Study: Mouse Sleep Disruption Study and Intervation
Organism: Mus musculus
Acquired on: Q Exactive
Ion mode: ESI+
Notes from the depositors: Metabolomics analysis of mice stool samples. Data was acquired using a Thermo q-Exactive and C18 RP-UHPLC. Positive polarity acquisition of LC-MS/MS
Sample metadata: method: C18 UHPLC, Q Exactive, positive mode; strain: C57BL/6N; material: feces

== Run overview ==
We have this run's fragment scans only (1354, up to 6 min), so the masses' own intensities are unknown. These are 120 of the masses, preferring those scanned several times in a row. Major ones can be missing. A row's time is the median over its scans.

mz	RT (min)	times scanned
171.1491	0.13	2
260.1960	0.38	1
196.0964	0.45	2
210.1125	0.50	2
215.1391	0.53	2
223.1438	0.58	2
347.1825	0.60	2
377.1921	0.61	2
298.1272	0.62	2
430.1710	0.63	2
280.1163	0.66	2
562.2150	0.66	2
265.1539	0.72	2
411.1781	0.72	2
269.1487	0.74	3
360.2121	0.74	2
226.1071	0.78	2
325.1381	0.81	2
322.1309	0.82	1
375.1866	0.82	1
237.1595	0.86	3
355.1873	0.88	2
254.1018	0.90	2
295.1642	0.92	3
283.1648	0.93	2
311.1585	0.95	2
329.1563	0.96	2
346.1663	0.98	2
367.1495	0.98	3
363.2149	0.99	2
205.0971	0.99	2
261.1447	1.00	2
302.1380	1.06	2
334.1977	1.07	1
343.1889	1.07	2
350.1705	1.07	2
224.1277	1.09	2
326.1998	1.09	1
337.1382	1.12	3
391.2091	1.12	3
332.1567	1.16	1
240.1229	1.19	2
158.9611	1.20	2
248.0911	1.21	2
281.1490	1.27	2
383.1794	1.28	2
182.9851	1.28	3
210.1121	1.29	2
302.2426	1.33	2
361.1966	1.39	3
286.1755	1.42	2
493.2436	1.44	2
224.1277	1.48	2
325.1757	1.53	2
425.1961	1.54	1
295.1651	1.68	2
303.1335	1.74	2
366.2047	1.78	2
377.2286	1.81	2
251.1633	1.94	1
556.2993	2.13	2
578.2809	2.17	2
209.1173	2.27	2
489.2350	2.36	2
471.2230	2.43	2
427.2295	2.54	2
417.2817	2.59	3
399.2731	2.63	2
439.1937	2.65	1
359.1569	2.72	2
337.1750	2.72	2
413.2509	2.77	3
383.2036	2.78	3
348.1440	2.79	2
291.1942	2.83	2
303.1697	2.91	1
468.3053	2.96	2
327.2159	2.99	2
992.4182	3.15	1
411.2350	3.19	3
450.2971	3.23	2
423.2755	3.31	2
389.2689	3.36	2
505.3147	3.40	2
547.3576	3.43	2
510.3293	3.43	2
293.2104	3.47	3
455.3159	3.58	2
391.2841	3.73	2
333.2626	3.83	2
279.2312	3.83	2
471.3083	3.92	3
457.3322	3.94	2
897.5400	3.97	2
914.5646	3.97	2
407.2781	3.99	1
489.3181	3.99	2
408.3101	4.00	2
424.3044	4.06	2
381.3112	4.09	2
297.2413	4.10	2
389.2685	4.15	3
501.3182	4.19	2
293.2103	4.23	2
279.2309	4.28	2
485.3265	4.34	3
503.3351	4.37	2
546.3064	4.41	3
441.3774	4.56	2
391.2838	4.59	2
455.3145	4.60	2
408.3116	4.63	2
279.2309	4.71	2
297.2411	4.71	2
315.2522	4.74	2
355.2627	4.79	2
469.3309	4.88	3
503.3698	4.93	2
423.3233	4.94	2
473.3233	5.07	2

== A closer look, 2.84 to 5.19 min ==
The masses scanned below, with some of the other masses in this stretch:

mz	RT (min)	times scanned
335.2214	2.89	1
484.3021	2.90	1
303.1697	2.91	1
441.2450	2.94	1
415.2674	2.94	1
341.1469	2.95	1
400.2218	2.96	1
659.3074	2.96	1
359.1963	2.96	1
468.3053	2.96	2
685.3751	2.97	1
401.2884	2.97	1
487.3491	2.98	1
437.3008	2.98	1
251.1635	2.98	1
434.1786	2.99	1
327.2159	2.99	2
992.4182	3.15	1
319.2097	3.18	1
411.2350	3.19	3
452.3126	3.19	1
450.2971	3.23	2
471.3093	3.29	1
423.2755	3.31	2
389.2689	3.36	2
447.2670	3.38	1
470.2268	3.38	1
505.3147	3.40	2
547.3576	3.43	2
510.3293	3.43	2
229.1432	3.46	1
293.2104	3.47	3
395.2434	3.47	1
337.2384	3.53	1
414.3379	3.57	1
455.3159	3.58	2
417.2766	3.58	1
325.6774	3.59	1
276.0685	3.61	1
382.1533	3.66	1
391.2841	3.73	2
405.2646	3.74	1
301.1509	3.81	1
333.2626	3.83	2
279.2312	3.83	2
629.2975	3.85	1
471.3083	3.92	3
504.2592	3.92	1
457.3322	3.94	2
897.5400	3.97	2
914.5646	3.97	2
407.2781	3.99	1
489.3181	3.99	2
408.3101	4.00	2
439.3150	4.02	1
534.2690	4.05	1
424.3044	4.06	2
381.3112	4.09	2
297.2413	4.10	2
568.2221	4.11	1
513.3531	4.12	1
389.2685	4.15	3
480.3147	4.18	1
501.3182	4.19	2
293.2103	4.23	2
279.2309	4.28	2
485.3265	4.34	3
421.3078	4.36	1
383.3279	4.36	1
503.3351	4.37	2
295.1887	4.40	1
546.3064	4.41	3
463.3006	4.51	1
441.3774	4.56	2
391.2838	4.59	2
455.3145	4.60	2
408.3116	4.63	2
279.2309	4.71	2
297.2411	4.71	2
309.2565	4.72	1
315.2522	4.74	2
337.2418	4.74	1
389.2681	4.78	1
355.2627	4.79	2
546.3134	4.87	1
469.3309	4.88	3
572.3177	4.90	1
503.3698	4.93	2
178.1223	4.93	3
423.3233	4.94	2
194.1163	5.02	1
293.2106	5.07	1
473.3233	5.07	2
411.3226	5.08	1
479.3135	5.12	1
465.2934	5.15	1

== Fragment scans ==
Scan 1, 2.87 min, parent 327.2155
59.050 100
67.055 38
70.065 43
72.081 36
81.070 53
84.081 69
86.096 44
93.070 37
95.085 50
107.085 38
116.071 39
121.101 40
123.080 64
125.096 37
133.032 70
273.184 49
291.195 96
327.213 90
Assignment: Losses from the precursor: 2 H2O to 291.195, 3 H2O to 273.184. Small ions: 121.101 C9H13+, 116.071 C5H10NO2+, 107.085 C8H11+, 95.085 C7H11+, 93.070 C7H9+, 86.096 C5H12N+, 84.081 C5H10N+, 81.070 C6H9+, 72.081 C4H10N+, 70.065 C4H8N+, 67.055 C5H7+, 59.050 C3H7O+. Commonly read as 86.096 (leucine or isoleucine immonium), 84.081 (lysine or pipecolate immonium), 70.065 (proline immonium), though other structures fit.

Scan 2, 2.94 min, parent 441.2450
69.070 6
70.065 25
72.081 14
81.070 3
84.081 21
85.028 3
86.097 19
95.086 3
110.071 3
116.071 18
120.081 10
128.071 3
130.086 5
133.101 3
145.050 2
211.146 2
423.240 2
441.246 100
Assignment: Small ions: 133.101 C10H13+, 120.081 C8H10N+, 116.071 C5H10NO2+, 95.086 C7H11+, 86.097 C5H12N+, 85.028 C4H5O2+, 84.081 C5H10N+, 81.070 C6H9+, 72.081 C4H10N+, 70.065 C4H8N+, 69.070 C5H9+. Commonly read as 120.081 (phenylalanine immonium), 86.097 (leucine or isoleucine immonium), 84.081 (lysine or pipecolate immonium), though other structures fit.

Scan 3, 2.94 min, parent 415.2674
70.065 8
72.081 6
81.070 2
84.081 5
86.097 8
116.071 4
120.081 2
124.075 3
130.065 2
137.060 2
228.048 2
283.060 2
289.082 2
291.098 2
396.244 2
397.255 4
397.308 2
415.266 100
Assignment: Small ions: 130.065 C9H8N+, 120.081 C8H10N+, 116.071 C5H10NO2+, 86.097 C5H12N+, 84.081 C5H10N+, 81.070 C6H9+, 72.081 C4H10N+, 70.065 C4H8N+. Commonly read as 130.065 (indole methylene), 120.081 (phenylalanine immonium), 86.097 (leucine or isoleucine immonium), though other structures fit.

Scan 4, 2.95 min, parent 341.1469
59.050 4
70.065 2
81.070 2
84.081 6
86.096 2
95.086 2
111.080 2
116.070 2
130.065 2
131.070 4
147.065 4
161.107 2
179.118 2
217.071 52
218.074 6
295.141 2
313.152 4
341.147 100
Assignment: C17H22N2NaO4+; most likely C17H22N2O4 as [M+Na]+. No structure assigned. Another ion of the same compound would help confirm this. Confidence 0.89.
Peak assignments: 59.050 = C3H7O+; 70.065 = C4H8N+; 84.081 = C5H10N+; 95.086 = C7H11+; 111.080 = C7H11O+; 130.065 = C9H8N+; 131.070 = C6H11O3+; 147.065 = C6H11O4+; 179.118 = C10H15N2O+; 217.071 = C10H12NNaO3+•; 313.152 = C16H22N2NaO3+ (loss of CO); 341.147 = precursor

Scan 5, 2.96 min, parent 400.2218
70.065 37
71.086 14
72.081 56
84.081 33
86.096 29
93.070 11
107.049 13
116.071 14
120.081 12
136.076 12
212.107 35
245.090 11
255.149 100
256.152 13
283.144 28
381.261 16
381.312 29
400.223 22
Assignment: Best ion formula, uncertain: C22H30N3O4+. Another ion of the same compound would help confirm this. Confidence 0.73.
Peak assignments: 70.065 = C4H8N+; 71.086 = C5H11+; 72.081 = C4H10N+; 84.081 = C5H10N+; 86.096 = C5H12N+; 93.070 = C7H9+; 107.049 = C7H7O+; 116.071 = C5H10NO2+; 120.081 = C8H10N+; 136.076 = C8H10NO+; 212.107 = C14H14NO+; 255.149 = C16H19N2O+; 283.144 = C17H19N2O2+; 400.223 = precursor

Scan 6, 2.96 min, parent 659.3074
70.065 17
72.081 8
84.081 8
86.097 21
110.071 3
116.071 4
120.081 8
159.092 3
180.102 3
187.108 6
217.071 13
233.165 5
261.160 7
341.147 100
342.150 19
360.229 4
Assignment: Elutes with scan 4, and the two masses fit one molecule, C17H22N2O4, as [M+Na]+ there and [2M+Na]+ here. The ion is then C34H44N4NaO8+.
Peak assignments: 70.065 = C4H8N+; 72.081 = C4H10N+; 84.081 = C5H10N+; 86.097 = C5H12N+; 116.071 = C5H10NO2+; 120.081 = C8H10N+; 187.108 = C8H15N2O3+; 233.165 = C14H21N2O+

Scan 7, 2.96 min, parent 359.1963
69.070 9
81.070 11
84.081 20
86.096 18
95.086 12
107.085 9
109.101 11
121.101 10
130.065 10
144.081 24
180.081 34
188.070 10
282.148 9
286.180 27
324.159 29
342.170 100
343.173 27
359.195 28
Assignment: C20H27N2O4+; most likely C20H26N2O4 as [M+H]+. No structure assigned. Confidence 0.78.
Peak assignments: 69.070 = C5H9+; 81.070 = C6H9+; 84.081 = C5H10N+; 86.096 = C5H12N+; 95.086 = C7H11+; 107.085 = C8H11+; 109.101 = C8H13+; 121.101 = C9H13+; 130.065 = C9H8N+; 144.081 = C10H10N+; 180.081 = C13H10N+; 188.070 = C11H10NO2+; 282.148 = C18H20NO2+ (loss of C2H7NO2); 286.180 = C18H24NO2+ (loss of C2H3NO2); 324.159 = C20H22NO3+ (loss of H2O + NH3); 342.170 = C20H24NO4+ (loss of NH3); 359.195 = precursor
Ranked candidates for C20H26N2O4 [M+H]+: O=C(O)CCCCCCCC1NC(C(=O)O)Cc2c1[nH]c1ccccc21 (in silico): 17%; other: 83%

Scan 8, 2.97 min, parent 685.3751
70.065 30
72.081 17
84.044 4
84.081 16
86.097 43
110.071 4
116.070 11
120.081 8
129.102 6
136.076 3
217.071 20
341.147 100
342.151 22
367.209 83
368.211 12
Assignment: Small ions: 120.081 C8H10N+, 116.070 C5H10NO2+, 86.097 C5H12N+, 84.081 C5H10N+, 72.081 C4H10N+, 70.065 C4H8N+. Commonly read as 86.097 (leucine or isoleucine immonium), 84.081 (lysine or pipecolate immonium), 70.065 (proline immonium), though other structures fit.

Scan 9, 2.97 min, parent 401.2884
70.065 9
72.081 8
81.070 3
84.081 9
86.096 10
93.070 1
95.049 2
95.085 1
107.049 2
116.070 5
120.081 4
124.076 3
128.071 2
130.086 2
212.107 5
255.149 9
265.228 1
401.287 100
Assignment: Small ions: 120.081 C8H10N+, 116.070 C5H10NO2+, 107.049 C7H7O+, 95.085 C7H11+, 93.070 C7H9+, 86.096 C5H12N+, 84.081 C5H10N+, 81.070 C6H9+, 72.081 C4H10N+, 70.065 C4H8N+. Commonly read as 120.081 (phenylalanine immonium), 86.096 (leucine or isoleucine immonium), 84.081 (lysine or pipecolate immonium), though other structures fit.

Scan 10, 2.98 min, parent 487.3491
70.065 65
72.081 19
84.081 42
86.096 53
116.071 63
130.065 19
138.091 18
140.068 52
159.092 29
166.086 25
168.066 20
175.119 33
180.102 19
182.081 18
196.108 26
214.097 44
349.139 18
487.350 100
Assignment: Likely 1,3-diaminopropane-CA, CC(CCC(=O)NCCCN)C1CCC2C3C(O)CC4CC(O)CCC4(C)C3CC(O)C12C or a close isomer (C27H48N2O4, [M+Na]+). Confidence 0.72. Class: Steroids and steroid derivatives. Another ion of the same compound would help confirm this.
Peak assignments: 70.065 = C4H8N+; 72.081 = C4H10N+; 84.081 = C5H10N+; 86.096 = C5H12N+; 116.071 = C5H10NO2+; 130.065 = C9H8N+; 138.091 = C8H12NO+; 140.068 = C5H11NNaO2+; 159.092 = C10H11N2+; 166.086 = C9H12NO2+; 168.066 = C8H10NO3+; 180.102 = C10H14NO2+; 182.081 = C9H12NO3+; 214.097 = C12H15NaO2+•; 487.350 = precursor

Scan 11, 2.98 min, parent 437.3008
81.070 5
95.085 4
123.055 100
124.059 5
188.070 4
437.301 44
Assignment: Candidate ion formulas, none certain: C24H41N2O5+ 0.66. Under C24H41N2O5+: assigned product ions: 123.055 C6H7N2O+, 81.070 C6H9+.

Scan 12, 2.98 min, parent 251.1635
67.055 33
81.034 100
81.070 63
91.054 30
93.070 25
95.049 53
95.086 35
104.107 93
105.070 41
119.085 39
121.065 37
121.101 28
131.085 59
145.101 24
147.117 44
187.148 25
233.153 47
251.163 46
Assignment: Losses from the precursor: H2O to 233.153, CH2O2 + H2O to 187.148. Small ions: 147.117 C11H15+, 145.101 C11H13+, 131.085 C10H11+, 121.101 C9H13+, 119.085 C9H11+, 105.070 C8H9+, 104.107 C5H14NO+, 95.086 C7H11+, 93.070 C7H9+, 91.054 C7H7+, 81.070 C6H9+, 67.055 C5H7+. Commonly read as 104.107 (choline), 91.054 (benzyl or tropylium), though other structures fit.

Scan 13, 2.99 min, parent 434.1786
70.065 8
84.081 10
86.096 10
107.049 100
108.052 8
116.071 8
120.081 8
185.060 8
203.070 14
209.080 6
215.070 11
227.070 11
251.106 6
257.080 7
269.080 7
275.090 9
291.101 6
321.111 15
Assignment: C22H28NO8+; most likely C22H24O8 as [M+NH4]+. No structure assigned. This scan alone may not settle the call. Confidence 0.87.
Peak assignments: 107.049 = C7H7O+; 185.060 = C12H9O2+; 203.070 = C12H11O3+; 209.080 = C11H13O4+; 215.070 = C13H11O3+; 227.070 = C14H11O3+; 251.106 = C17H15O2+; 257.080 = C15H13O4+; 269.080 = C16H13O4+; 275.090 = C15H15O5+; 291.101 = C19H15O3+; 321.111 = C20H17O4+

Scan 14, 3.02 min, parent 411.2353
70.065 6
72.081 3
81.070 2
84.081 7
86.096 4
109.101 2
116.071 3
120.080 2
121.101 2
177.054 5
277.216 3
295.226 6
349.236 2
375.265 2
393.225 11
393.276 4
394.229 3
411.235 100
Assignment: Losses from the precursor: H2O to 393.225. Small ions: 121.101 C9H13+, 120.080 C8H10N+, 116.071 C5H10NO2+, 109.101 C8H13+, 86.096 C5H12N+, 84.081 C5H10N+, 81.070 C6H9+, 72.081 C4H10N+, 70.065 C4H8N+. Commonly read as 120.080 (phenylalanine immonium), 86.096 (leucine or isoleucine immonium), 84.081 (lysine or pipecolate immonium), though other structures fit.

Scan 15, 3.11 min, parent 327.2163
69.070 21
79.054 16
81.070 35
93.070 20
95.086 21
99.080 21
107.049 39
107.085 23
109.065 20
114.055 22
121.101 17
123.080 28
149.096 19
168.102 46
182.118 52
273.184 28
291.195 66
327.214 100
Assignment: Losses from the precursor: 2 H2O to 291.195, 3 H2O to 273.184. Small ions: 121.101 C9H13+, 114.055 C5H8NO2+, 107.085 C8H11+, 95.086 C7H11+, 93.070 C7H9+, 81.070 C6H9+, 79.054 C6H7+, 69.070 C5H9+.

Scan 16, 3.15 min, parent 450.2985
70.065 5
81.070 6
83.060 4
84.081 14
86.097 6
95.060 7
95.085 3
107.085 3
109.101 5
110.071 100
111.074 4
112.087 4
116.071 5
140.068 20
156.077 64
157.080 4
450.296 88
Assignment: Best ion formula, uncertain: C24H40N3O5+. This scan alone may not settle the call. Confidence 0.77.
Peak assignments: 70.065 = C4H8N+; 81.070 = C6H9+; 83.060 = C4H7N2+; 84.081 = C5H10N+; 86.097 = C5H12N+; 95.060 = C5H7N2+; 109.101 = C8H13+; 110.071 = C5H8N3+; 112.087 = C5H10N3+; 116.071 = C5H10NO2+; 156.077 = C6H10N3O2+; 450.296 = precursor

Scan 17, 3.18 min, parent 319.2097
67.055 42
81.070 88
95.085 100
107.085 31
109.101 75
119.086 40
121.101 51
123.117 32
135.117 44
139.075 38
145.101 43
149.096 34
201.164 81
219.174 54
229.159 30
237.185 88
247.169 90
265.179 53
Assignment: Losses from the precursor: 3 H2O to 265.179. Small ions: 145.101 C11H13+, 135.117 C10H15+, 123.117 C9H15+, 121.101 C9H13+, 119.086 C9H11+, 109.101 C8H13+, 107.085 C8H11+, 95.085 C7H11+, 81.070 C6H9+, 67.055 C5H7+.

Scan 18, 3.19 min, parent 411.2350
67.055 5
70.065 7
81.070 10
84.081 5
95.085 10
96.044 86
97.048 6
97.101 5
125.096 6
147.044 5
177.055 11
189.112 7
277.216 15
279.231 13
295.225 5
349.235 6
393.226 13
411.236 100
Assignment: Best ion formula, uncertain: C20H36NaO7+.

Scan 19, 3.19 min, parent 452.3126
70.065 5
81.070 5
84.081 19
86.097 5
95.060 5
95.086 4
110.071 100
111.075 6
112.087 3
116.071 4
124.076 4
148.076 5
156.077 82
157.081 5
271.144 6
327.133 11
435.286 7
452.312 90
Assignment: C24H42N3O5+; most likely C24H41N3O5 as [M+H]+. No structure assigned. Confidence 0.78.
Peak assignments: 70.065 = C4H8N+; 81.070 = C6H9+; 84.081 = C5H10N+; 86.097 = C5H12N+; 95.060 = C5H7N2+; 95.086 = C7H11+; 110.071 = C5H8N3+; 124.076 = C7H10NO+; 148.076 = C9H10NO+; 156.077 = C6H10N3O2+; 435.286 = C24H39N2O5+ (loss of NH3); 452.312 = precursor
Ranked candidates for C24H41N3O5 [M+H]+: O=C(O)CCCCCCCCCCCCCCCCC(=O)NC(Cc1cnc[nH]1)C(=O)O (in silico): 7%; O=C(CCCCCCCC1OC1CCCCCCCCO)NC(Cc1cnc[nH]1)C(=O)O (in silico): 5%; other: 88%

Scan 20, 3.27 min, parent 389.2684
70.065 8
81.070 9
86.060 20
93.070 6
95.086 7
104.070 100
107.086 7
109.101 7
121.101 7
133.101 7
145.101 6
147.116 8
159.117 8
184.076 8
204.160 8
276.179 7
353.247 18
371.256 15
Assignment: The ion is C24H37O4+. Much of the strong signal is not assigned to this ion.

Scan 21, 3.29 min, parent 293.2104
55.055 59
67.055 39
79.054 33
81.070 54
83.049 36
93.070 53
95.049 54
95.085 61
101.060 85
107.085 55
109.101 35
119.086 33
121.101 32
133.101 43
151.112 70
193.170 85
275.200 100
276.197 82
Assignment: Losses from the precursor: H2O to 275.200. Small ions: 133.101 C10H13+, 121.101 C9H13+, 119.086 C9H11+, 109.101 C8H13+, 107.085 C8H11+, 95.085 C7H11+, 95.049 C6H7O+, 93.070 C7H9+, 83.049 C5H7O+, 81.070 C6H9+, 79.054 C6H7+, 67.055 C5H7+, 55.055 C4H7+.

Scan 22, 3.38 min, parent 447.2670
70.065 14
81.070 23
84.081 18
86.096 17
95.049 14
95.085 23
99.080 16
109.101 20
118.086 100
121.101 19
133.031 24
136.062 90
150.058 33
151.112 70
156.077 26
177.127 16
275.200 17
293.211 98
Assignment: Small ions: 121.101 C9H13+, 118.086 C5H12NO2+, 109.101 C8H13+, 95.085 C7H11+, 86.096 C5H12N+, 84.081 C5H10N+, 81.070 C6H9+, 70.065 C4H8N+. Commonly read as 86.096 (leucine or isoleucine immonium), 84.081 (lysine or pipecolate immonium), though other structures fit.

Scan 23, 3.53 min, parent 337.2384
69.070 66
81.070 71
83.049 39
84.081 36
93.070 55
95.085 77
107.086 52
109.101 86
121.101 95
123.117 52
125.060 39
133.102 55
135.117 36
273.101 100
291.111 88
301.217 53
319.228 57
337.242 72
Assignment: Losses from the precursor: H2O to 319.228, 2 H2O to 301.217. Small ions: 135.117 C10H15+, 133.102 C10H13+, 125.060 C7H9O2+, 123.117 C9H15+, 121.101 C9H13+, 109.101 C8H13+, 107.086 C8H11+, 95.085 C7H11+, 93.070 C7H9+, 84.081 C5H10N+, 83.049 C5H7O+, 81.070 C6H9+, 69.070 C5H9+. Commonly read as 84.081 (lysine or pipecolate immonium), though other structures fit.

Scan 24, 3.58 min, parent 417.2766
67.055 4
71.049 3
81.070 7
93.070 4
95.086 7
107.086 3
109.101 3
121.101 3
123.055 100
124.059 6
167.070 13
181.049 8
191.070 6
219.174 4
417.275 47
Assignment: Small ions: 95.086 C7H11+, 81.070 C6H9+. Candidate ion formulas, none certain: C21H41N2O4S+ 0.12.

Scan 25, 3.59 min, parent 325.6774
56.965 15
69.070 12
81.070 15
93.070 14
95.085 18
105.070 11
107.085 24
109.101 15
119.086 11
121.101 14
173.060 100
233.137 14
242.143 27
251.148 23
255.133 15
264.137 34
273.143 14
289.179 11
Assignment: Small ions: 121.101 C9H13+, 119.086 C9H11+, 109.101 C8H13+, 107.085 C8H11+, 105.070 C8H9+, 95.085 C7H11+, 93.070 C7H9+, 81.070 C6H9+, 69.070 C5H9+.

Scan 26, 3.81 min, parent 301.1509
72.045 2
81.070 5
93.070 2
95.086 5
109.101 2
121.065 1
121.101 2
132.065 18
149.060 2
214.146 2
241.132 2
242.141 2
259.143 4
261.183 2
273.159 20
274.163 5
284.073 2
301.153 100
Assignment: Small ions: 132.065 C5H10NO3+, 121.101 C9H13+, 109.101 C8H13+, 95.086 C7H11+, 93.070 C7H9+, 81.070 C6H9+, 72.045 C3H6NO+.

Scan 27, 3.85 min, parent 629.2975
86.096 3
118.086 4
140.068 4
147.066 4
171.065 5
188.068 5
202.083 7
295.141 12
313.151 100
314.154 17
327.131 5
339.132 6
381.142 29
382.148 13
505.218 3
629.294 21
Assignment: C33H42N4NaO7+; most likely C33H42N4O7 as [M+Na]+. No structure assigned. Confidence 0.83. Class: Tetrapyrroles and derivatives.
Peak assignments: 188.068 = C9H11NNaO2+; 629.294 = precursor

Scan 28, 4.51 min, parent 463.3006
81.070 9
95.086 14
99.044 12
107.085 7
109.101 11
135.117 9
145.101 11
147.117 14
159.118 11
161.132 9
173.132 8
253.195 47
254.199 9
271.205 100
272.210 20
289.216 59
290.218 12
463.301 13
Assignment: Small ions: 173.132 C13H17+, 161.132 C12H17+, 159.118 C12H15+, 147.117 C11H15+, 145.101 C11H13+, 135.117 C10H15+, 109.101 C8H13+, 107.085 C8H11+, 95.086 C7H11+, 81.070 C6H9+. Candidate ion formulas, none certain: C22H43N2O8+ 0.17.

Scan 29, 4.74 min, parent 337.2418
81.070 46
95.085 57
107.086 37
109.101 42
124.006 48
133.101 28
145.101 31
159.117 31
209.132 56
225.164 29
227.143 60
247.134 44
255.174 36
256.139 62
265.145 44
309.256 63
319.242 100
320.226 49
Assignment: Small ions: 159.117 C12H15+, 145.101 C11H13+, 133.101 C10H13+, 109.101 C8H13+, 107.086 C8H11+, 95.085 C7H11+, 81.070 C6H9+.

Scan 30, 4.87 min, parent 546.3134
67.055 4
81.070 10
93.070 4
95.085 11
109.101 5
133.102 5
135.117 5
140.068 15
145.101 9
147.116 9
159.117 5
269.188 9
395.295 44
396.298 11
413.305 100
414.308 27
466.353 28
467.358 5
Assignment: Small ions: 159.117 C12H15+, 147.116 C11H15+, 145.101 C11H13+, 135.117 C10H15+, 109.101 C8H13+, 95.085 C7H11+, 81.070 C6H9+.

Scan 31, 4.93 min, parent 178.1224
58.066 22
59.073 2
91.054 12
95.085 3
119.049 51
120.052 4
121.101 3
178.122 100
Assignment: The ion is C11H16NO+. Confidence 1.00. Class: Benzene and substituted derivatives.
Peak assignments: 58.066 = C3H8N+; 91.054 = C7H7+ (loss of C4H9NO); 95.085 = C7H11+ (loss of C4H5NO); 119.049 = C8H7O+ (loss of C3H9N); 121.101 = C9H13+ (loss of C2H3NO); 178.122 = precursor
Ranked candidates for C11H16NO [M]+: (3-formylphenyl)methyl-trimethylazanium, C[N+](C)(C)Cc1cccc(C=O)c1: 34%; (2-formylphenyl)methyl-trimethylazanium, C[N+](C)(C)Cc1ccccc1C=O: 27%; trimethyl(phenacyl)azanium, C[N+](C)(C)CC(=O)c1ccccc1: 16%; (4-formylphenyl)methyl-trimethylazanium, C[N+](C)(C)Cc1ccc(C=O)cc1: 4%; other: 19%

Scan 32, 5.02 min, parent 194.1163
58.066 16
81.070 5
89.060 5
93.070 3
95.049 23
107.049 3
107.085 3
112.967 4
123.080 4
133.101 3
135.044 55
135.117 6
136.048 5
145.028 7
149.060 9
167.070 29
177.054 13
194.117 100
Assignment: The ion is C11H16NO2+. Confidence 0.97.
Peak assignments: 58.066 = C3H8N+; 81.070 = C6H9+; 93.070 = C7H9+; 95.049 = C6H7O+ (loss of C5H9NO); 107.049 = C7H7O+ (loss of C4H9NO); 107.085 = C8H11+ (loss of C3H5NO2); 123.080 = C8H11O+ (loss of C3H5NO); 133.101 = C10H13+ (loss of CH3NO2); 135.044 = C8H7O2+ (loss of C3H9N); 135.117 = C10H15+ (loss of CHNO2); 149.060 = C9H9O2+ (loss of C2H7N); 194.117 = precursor

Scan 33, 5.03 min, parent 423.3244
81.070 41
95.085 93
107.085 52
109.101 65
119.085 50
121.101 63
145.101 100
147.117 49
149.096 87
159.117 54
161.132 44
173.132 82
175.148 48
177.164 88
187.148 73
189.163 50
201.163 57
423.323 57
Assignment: The ion is C29H43O2+. Confidence 1.00.
Peak assignments: 81.070 = C6H9+; 95.085 = C7H11+; 107.085 = C8H11+; 109.101 = C8H13+; 119.085 = C9H11+; 121.101 = C9H13+; 145.101 = C11H13+; 147.117 = C11H15+; 149.096 = C10H13O+; 159.117 = C12H15+; 161.132 = C12H17+; 173.132 = C13H17+; 175.148 = C13H19+; 177.164 = C13H21+; 187.148 = C14H19+; 189.163 = C14H21+; 201.163 = C15H21+; 423.323 = precursor

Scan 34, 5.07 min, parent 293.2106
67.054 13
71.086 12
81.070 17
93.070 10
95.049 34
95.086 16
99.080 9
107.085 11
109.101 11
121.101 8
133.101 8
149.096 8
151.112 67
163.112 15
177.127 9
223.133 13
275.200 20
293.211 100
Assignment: The ion is C18H29O3+. Confidence 1.00.
Peak assignments: 67.054 = C5H7+; 71.086 = C5H11+; 81.070 = C6H9+; 93.070 = C7H9+; 95.049 = C6H7O+; 95.086 = C7H11+; 99.080 = C6H11O+; 107.085 = C8H11+; 109.101 = C8H13+; 121.101 = C9H13+; 133.101 = C10H13+; 149.096 = C10H13O+; 151.112 = C10H15O+; 163.112 = C11H15O+; 177.127 = C12H17O+; 223.133 = C13H19O3+ (loss of C5H10); 275.200 = C18H27O2+ (loss of H2O); 293.211 = precursor

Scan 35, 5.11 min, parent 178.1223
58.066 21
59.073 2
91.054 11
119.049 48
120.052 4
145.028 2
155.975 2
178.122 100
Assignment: The ion is C11H16NO+. Confidence 1.00. Class: Benzene and substituted derivatives.
Peak assignments: 58.066 = C3H8N+; 91.054 = C7H7+ (loss of C4H9NO); 119.049 = C8H7O+ (loss of C3H9N); 178.122 = precursor
Ranked candidates for C11H16NO [M]+: (3-formylphenyl)methyl-trimethylazanium, C[N+](C)(C)Cc1cccc(C=O)c1: 34%; (2-formylphenyl)methyl-trimethylazanium, C[N+](C)(C)Cc1ccccc1C=O: 27%; trimethyl(phenacyl)azanium, C[N+](C)(C)CC(=O)c1ccccc1: 16%; (4-formylphenyl)methyl-trimethylazanium, C[N+](C)(C)Cc1ccc(C=O)cc1: 4%; other: 19%

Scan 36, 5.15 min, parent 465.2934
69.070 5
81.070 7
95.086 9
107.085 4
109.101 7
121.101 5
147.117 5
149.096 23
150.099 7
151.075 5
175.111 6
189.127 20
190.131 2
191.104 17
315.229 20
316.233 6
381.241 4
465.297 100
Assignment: Best ion formula, uncertain: C28H42NaO4+. Confidence 0.50.
Peak assignments: 69.070 = C5H9+; 81.070 = C6H9+; 95.086 = C7H11+; 107.085 = C8H11+; 109.101 = C8H13+; 121.101 = C9H13+; 147.117 = C11H15+; 149.096 = C10H13O+; 151.075 = C9H11O2+; 175.111 = C12H15O+; 189.127 = C13H17O+; 191.104 = C10H16NaO2+; 315.229 = C19H32NaO2+; 465.297 = precursor

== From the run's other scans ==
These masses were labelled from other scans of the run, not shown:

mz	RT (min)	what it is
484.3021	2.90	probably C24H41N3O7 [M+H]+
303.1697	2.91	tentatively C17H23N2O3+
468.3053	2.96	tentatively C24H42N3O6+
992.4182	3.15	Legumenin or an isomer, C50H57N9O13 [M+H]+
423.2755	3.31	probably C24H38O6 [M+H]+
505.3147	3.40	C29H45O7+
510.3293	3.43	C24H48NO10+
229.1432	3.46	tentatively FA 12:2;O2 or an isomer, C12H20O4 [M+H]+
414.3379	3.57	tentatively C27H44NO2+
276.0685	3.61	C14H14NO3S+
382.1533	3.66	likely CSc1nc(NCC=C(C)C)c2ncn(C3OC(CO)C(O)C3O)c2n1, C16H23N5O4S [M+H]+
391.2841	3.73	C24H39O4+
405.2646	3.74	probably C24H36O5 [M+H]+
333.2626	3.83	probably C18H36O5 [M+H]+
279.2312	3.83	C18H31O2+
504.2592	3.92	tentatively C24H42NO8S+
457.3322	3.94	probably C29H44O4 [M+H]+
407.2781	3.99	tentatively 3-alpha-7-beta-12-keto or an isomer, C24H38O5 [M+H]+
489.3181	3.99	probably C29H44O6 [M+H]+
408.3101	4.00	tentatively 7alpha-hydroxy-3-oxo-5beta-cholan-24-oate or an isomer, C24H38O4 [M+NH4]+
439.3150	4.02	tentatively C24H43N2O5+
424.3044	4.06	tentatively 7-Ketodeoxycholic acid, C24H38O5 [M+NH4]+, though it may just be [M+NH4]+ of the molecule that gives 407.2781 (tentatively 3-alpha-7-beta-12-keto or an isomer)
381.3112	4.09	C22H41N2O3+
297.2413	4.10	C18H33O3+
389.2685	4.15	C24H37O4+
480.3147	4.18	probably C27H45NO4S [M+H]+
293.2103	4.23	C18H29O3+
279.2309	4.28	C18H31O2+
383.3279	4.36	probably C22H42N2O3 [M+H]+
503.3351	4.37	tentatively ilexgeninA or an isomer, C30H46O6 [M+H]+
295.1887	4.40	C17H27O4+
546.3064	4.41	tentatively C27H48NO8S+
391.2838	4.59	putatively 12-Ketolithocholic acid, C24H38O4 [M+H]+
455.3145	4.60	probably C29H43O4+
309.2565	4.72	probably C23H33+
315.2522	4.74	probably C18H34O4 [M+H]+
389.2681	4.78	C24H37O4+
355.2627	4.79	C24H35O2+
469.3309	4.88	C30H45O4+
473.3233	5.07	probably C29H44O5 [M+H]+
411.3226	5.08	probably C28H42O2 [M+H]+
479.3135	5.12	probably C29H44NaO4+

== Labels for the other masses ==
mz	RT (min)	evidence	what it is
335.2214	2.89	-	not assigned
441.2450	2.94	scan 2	not assigned
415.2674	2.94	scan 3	not assigned
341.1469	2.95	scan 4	probably C17H22N2O4 [M+Na]+
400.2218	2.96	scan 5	tentatively C22H30N3O4+
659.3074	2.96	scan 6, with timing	probably [2M+Na]+ of the molecule that gives 341.1469 (C17H22N2O4)
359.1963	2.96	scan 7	probably C20H26N2O4 [M+H]+
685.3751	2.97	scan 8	not assigned
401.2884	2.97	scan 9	not assigned
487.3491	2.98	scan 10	likely 1,3-diaminopropane-CA or an isomer, C27H48N2O4 [M+Na]+
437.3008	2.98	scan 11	not assigned
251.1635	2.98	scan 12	not assigned
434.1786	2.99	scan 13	probably C22H24O8 [M+NH4]+
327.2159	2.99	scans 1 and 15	not assigned
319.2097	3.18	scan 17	not assigned
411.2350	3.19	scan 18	tentatively C20H36NaO7+
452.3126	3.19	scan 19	probably C24H41N3O5 [M+H]+
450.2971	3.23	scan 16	tentatively C24H40N3O5+
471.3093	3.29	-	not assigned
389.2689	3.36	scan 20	probably C24H37O4+ (the spectrum may be mixed)
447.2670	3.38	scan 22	not assigned
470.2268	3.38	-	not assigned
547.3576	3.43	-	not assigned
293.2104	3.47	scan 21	not assigned
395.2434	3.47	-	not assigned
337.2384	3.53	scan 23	not assigned
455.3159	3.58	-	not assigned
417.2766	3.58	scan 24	not assigned
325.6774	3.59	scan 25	not assigned
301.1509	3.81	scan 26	not assigned
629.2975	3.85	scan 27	probably C33H42N4O7 [M+Na]+
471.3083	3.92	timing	probably [M+H-H2O]+ of the molecule that gives 489.3181 (C29H44O6)
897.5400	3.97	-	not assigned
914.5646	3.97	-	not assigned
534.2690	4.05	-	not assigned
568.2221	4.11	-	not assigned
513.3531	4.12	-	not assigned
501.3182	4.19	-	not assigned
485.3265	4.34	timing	probably [M+H-H2O]+ of the molecule that gives 503.3351 (tentatively ilexgeninA or an isomer)
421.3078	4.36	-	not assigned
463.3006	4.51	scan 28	not assigned
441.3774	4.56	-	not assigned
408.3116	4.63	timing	probably [M+NH4]+ of the molecule that gives 391.2838 (putatively 12-Ketolithocholic acid)
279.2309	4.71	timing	probably [M+H-2H2O]+ of the molecule that gives 315.2522 (C18H34O4)
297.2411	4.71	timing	probably [M+H-H2O]+ of the molecule that gives 315.2522 (C18H34O4)
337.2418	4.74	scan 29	not assigned
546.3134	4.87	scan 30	not assigned
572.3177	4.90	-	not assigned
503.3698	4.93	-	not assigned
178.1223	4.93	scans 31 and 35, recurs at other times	C11H16NO+ (perhaps background, or a peak's tail)
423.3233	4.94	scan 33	C29H43O2+
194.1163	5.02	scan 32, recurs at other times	C11H16NO2+ (perhaps background, or a peak's tail)
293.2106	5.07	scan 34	C18H29O3+
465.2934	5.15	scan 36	tentatively C28H42NaO4+

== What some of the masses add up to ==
- At 2.95 min, 2 masses probably come from one molecule, C17H22N2O4: 341.1469 [M+Na]+ and 659.3074 [2M+Na]+.
- At 3.99 min, 2 masses probably come from one molecule, C29H44O6: 489.3181 [M+H]+ and 471.3083 [M+H-H2O]+.
- At 4.37 min, 2 masses probably come from one molecule, tentatively ilexgeninA or an isomer (C30H46O6): 503.3351 [M+H]+ and 485.3265 [M+H-H2O]+.
- At 4.59 min, 2 masses probably come from one molecule, putatively 12-Ketolithocholic acid (C24H38O4): 391.2838 [M+H]+ and 408.3116 [M+NH4]+.
- At 4.74 min, 3 masses probably come from one molecule, C18H34O4: 315.2522 [M+H]+, 297.2411 [M+H-H2O]+ and 279.2309 [M+H-2H2O]+.